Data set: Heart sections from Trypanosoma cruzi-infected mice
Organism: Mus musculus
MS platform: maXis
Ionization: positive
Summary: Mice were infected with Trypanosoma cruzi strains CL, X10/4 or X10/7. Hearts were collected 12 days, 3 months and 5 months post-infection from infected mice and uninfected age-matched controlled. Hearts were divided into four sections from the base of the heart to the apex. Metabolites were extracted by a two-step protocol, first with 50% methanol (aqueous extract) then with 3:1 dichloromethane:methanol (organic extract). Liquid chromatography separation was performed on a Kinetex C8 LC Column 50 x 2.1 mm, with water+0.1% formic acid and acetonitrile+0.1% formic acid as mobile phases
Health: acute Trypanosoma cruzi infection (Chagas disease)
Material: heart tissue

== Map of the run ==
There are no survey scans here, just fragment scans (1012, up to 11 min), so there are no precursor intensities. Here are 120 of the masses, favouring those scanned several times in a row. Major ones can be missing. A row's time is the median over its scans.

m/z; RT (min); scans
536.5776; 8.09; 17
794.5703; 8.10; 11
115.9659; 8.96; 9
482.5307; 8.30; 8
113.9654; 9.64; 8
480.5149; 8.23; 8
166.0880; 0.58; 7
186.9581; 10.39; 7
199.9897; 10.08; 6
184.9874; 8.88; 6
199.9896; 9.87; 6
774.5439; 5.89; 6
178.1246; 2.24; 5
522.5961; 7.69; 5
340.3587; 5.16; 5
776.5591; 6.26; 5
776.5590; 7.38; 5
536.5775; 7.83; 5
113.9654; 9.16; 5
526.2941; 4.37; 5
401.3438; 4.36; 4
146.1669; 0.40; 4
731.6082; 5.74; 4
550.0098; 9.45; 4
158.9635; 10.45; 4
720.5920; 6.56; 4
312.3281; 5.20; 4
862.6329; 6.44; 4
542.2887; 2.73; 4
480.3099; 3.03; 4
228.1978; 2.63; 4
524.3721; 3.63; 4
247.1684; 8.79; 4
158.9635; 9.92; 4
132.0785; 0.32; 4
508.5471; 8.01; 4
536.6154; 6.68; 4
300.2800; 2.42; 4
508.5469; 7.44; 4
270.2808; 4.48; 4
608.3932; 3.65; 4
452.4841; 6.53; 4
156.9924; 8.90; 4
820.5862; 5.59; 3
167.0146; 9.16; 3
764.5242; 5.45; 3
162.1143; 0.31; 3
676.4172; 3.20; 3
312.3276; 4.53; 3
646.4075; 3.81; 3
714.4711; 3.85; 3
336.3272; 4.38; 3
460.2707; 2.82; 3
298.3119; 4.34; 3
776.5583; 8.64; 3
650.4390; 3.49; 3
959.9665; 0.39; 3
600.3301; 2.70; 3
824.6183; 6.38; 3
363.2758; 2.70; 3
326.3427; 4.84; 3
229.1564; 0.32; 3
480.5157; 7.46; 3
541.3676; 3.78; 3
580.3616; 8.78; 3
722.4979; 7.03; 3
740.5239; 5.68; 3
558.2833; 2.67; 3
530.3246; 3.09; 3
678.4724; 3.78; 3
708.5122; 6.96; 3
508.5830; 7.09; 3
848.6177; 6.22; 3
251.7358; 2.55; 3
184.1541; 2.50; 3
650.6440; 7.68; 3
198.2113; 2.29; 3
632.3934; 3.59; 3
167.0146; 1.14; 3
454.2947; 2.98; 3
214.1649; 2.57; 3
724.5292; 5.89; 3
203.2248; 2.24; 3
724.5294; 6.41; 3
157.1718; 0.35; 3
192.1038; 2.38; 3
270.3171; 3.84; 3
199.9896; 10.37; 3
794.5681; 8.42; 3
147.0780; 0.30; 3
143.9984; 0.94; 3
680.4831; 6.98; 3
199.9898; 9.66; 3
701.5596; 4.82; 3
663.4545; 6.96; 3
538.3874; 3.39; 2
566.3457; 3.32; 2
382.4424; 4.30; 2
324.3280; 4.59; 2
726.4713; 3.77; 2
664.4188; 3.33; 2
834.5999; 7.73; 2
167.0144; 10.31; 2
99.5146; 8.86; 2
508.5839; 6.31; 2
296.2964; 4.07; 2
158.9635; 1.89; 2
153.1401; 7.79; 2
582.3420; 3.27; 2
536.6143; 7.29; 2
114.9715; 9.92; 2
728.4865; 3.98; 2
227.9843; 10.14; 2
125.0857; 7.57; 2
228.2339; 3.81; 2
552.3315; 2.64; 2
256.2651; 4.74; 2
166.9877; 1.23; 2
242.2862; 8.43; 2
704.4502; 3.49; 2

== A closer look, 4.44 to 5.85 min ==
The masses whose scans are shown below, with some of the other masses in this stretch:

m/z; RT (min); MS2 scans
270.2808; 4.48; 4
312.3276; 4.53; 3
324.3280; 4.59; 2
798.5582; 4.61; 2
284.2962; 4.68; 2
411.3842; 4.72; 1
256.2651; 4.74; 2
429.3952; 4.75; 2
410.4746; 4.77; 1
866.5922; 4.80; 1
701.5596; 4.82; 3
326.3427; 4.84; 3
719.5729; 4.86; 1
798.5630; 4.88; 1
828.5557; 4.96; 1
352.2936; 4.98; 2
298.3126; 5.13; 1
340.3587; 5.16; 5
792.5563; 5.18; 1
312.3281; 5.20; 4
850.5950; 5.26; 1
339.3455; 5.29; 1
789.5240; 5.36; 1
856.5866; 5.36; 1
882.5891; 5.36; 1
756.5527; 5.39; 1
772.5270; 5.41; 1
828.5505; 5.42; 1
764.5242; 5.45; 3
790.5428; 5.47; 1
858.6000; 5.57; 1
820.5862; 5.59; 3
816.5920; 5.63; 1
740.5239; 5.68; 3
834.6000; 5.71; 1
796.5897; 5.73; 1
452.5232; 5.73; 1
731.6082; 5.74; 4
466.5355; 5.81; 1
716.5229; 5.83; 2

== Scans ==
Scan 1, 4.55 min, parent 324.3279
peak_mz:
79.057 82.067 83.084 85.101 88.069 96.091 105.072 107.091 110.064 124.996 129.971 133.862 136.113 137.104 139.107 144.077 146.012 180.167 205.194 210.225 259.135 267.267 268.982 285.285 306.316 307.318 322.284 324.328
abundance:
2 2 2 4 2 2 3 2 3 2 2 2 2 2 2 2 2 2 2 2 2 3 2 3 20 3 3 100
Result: Assigned product ions: 306.316 C21H40N+, 85.101 C6H13+. Best ion formula, uncertain: C21H42NO+.

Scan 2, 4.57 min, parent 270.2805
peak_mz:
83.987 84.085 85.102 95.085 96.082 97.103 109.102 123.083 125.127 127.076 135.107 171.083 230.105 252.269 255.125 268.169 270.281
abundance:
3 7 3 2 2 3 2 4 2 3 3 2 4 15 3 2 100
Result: Fragments: 252.269 C17H34N+, 85.102 C6H13+. Best ion formula, uncertain: C17H36NO+.

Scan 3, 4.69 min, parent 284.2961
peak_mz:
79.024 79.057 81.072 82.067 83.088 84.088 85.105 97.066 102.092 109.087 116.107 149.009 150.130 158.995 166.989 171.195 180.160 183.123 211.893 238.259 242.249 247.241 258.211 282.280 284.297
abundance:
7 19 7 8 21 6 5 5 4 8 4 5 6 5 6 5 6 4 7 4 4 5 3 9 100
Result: Ion formula C18H38NO+; adduct and structure open. This scan alone may not settle the call.

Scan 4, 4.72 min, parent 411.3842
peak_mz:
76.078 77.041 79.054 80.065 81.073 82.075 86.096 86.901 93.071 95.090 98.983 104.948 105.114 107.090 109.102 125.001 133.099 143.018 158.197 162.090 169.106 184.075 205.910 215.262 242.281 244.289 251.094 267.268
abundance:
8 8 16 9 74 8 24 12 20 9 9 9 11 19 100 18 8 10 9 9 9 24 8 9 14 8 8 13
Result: Small ions: 109.102 C8H13+, 105.114 C3H13N4+, 93.071 C7H9+, 86.096 C5H12N+.

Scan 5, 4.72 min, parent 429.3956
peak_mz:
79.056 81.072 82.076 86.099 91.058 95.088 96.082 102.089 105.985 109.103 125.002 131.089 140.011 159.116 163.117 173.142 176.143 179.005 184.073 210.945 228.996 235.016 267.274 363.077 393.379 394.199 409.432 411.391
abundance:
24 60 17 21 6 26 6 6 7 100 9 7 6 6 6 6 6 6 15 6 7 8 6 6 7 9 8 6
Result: Best ion formula, uncertain: C26H53O4+. This scan alone may not settle the call. Some main peaks are unassigned, so the spectrum may be mixed.

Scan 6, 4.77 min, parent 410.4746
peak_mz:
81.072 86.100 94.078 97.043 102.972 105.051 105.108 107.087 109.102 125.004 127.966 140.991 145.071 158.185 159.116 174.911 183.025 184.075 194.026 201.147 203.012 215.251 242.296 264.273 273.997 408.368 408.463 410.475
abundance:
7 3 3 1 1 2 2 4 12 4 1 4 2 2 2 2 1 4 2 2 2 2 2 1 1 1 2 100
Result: Small ions: 109.102 C8H13+, 107.087 C8H11+.

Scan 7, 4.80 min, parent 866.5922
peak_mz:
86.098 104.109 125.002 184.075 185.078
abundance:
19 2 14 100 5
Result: Tentatively the lipid PC 40:6;O2 (C48H84NO10P, [M+H]+). (p = 0.70)

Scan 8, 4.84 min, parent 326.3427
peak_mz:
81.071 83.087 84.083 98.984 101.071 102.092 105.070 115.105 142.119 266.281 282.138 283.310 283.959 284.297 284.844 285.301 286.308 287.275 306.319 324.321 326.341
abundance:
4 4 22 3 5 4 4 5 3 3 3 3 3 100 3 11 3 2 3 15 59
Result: Best ion formula, uncertain: C21H44NO+. (p = 0.77)

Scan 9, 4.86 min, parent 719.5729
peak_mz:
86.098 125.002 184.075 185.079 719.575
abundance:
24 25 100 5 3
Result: Likely formula C39H79N2O7P ([M+H]+, ion C39H80N2O7P+). (p = 0.87)

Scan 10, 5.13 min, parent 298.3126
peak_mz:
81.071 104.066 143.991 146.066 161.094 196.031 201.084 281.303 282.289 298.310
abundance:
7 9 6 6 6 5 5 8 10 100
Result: Best ion formula, uncertain: C19H40NO+.

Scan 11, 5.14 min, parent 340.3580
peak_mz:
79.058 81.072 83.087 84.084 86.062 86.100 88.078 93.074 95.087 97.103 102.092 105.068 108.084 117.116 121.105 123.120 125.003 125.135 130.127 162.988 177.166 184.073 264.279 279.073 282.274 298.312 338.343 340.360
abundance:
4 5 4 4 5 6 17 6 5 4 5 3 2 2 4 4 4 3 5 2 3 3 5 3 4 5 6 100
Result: Best ion formula, uncertain: C22H46NO+. This scan alone may not settle the call.

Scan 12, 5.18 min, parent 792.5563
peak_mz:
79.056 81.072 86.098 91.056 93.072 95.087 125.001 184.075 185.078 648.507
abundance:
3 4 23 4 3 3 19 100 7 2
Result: Best ion formula, uncertain: C45H79NO8P+. This scan alone may not settle the call. (p = 0.74)

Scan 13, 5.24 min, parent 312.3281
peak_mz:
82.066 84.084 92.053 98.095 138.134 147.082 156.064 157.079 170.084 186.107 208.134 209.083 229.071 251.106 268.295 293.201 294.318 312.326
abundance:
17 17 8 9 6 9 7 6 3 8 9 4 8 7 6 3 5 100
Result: Best ion formula, uncertain: C20H42NO+. This scan alone may not settle the call.

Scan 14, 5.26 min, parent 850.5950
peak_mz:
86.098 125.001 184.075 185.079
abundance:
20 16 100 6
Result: Likely formula C48H84NO9P ([M+H]+, ion C48H85NO9P+). (p = 0.89) Likely class: Glycerophospholipids.

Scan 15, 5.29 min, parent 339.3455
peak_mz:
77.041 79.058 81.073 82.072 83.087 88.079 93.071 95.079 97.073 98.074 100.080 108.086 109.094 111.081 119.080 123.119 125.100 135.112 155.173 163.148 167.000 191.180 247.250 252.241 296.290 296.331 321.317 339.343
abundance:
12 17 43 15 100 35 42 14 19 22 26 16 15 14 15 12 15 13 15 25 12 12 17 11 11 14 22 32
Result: Small ions: 123.119 C9H15+, 119.080 C4H11N2O2+, 93.071 C7H9+, 83.087 C6H11+.

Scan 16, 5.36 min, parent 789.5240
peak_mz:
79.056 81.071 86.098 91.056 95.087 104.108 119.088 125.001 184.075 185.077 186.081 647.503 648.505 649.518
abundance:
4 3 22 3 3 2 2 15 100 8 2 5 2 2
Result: Best ion formula, uncertain: C45H75NO8P+. The selected precursor is its M+1 isotope peak. (p = 0.68)

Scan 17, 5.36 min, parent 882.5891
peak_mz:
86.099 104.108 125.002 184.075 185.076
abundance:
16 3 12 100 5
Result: Best ion formula, uncertain: C52H83NO8P+. The selected precursor is its M+2 isotope peak. (p = 0.67)

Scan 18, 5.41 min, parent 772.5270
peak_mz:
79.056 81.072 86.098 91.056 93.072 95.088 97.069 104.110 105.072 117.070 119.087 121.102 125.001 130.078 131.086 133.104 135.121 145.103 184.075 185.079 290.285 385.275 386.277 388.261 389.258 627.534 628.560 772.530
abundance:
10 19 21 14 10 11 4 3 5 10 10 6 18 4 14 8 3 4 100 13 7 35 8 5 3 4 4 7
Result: Best ion formula, uncertain: C45H75NO7P+. This ion alone may not settle the call. (p = 0.58)

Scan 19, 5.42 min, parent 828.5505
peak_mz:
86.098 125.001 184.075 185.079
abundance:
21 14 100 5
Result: Best ion formula, uncertain: C44H79NO11P+. (p = 0.87) Likely class: Glycerophospholipids.

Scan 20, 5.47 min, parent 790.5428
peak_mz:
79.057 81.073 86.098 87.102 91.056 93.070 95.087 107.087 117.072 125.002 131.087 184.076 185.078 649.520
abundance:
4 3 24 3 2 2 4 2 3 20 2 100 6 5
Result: Best ion formula, uncertain: C45H77NO8P+. (p = 0.86) Likely class: Glycerophospholipids.

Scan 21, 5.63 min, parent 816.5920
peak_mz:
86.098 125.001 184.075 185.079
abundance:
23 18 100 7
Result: Best ion formula, uncertain: C46H84NNaO7P+. (p = 0.57) Likely class: Glycerophospholipids.

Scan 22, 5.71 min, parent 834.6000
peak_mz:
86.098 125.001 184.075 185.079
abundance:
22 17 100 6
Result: Lipid: PC 40:6 (C48H84NO8P, [M+H]+).

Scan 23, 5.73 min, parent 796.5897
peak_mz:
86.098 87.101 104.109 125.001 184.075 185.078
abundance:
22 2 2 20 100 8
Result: Best ion formula, uncertain: C45H83NO8P+. This scan alone may not settle the call. (p = 0.76)

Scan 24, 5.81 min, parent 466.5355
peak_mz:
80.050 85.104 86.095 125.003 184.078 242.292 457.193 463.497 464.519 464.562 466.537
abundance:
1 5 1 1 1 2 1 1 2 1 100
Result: Best ion formula, uncertain: C32H68N+.

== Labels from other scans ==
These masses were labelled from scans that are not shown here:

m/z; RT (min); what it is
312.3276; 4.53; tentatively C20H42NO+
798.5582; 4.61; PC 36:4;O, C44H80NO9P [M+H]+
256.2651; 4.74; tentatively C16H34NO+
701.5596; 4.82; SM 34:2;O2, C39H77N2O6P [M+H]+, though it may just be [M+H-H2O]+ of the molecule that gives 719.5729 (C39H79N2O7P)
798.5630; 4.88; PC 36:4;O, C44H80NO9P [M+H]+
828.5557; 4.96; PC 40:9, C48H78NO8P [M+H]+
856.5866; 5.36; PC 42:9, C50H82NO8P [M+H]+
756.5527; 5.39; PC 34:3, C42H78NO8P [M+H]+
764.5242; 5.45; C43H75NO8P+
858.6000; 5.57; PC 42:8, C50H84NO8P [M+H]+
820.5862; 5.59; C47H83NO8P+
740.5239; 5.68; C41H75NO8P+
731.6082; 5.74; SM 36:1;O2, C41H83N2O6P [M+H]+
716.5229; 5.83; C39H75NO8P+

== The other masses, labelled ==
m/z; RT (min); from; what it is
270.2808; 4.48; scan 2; tentatively C17H36NO+
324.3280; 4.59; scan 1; tentatively C21H42NO+
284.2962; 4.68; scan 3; probably C18H38NO+
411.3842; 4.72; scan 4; unlabelled
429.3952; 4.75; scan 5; tentatively C26H53O4+ (the spectrum may be mixed)
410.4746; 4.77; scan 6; unlabelled
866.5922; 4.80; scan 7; tentatively PC 40:6;O2, C48H84NO10P [M+H]+
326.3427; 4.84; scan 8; tentatively C21H44NO+
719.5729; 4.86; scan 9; probably C39H79N2O7P [M+H]+
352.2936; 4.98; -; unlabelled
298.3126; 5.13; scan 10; tentatively C19H40NO+
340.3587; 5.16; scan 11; tentatively C22H46NO+
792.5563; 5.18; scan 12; tentatively C45H79NO8P+
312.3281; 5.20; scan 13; tentatively C20H42NO+
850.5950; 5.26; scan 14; probably C48H84NO9P [M+H]+
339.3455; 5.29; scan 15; unlabelled
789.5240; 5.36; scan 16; perhaps an isotope peak of C45H75NO8P+
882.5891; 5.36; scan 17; perhaps an isotope peak of C52H83NO8P+
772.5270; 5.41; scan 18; tentatively C45H75NO7P+
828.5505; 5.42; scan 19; tentatively C44H79NO11P+
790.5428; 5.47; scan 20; tentatively C45H77NO8P+
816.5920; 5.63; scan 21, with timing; tentatively C46H84NNaO7P+, though it may just be [M+H-H2O]+ of the molecule that gives 834.6000 (PC 40:6)
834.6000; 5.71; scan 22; PC 40:6, C48H84NO8P [M+H]+
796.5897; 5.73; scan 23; tentatively C45H83NO8P+
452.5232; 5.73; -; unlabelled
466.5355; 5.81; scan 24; tentatively C32H68N+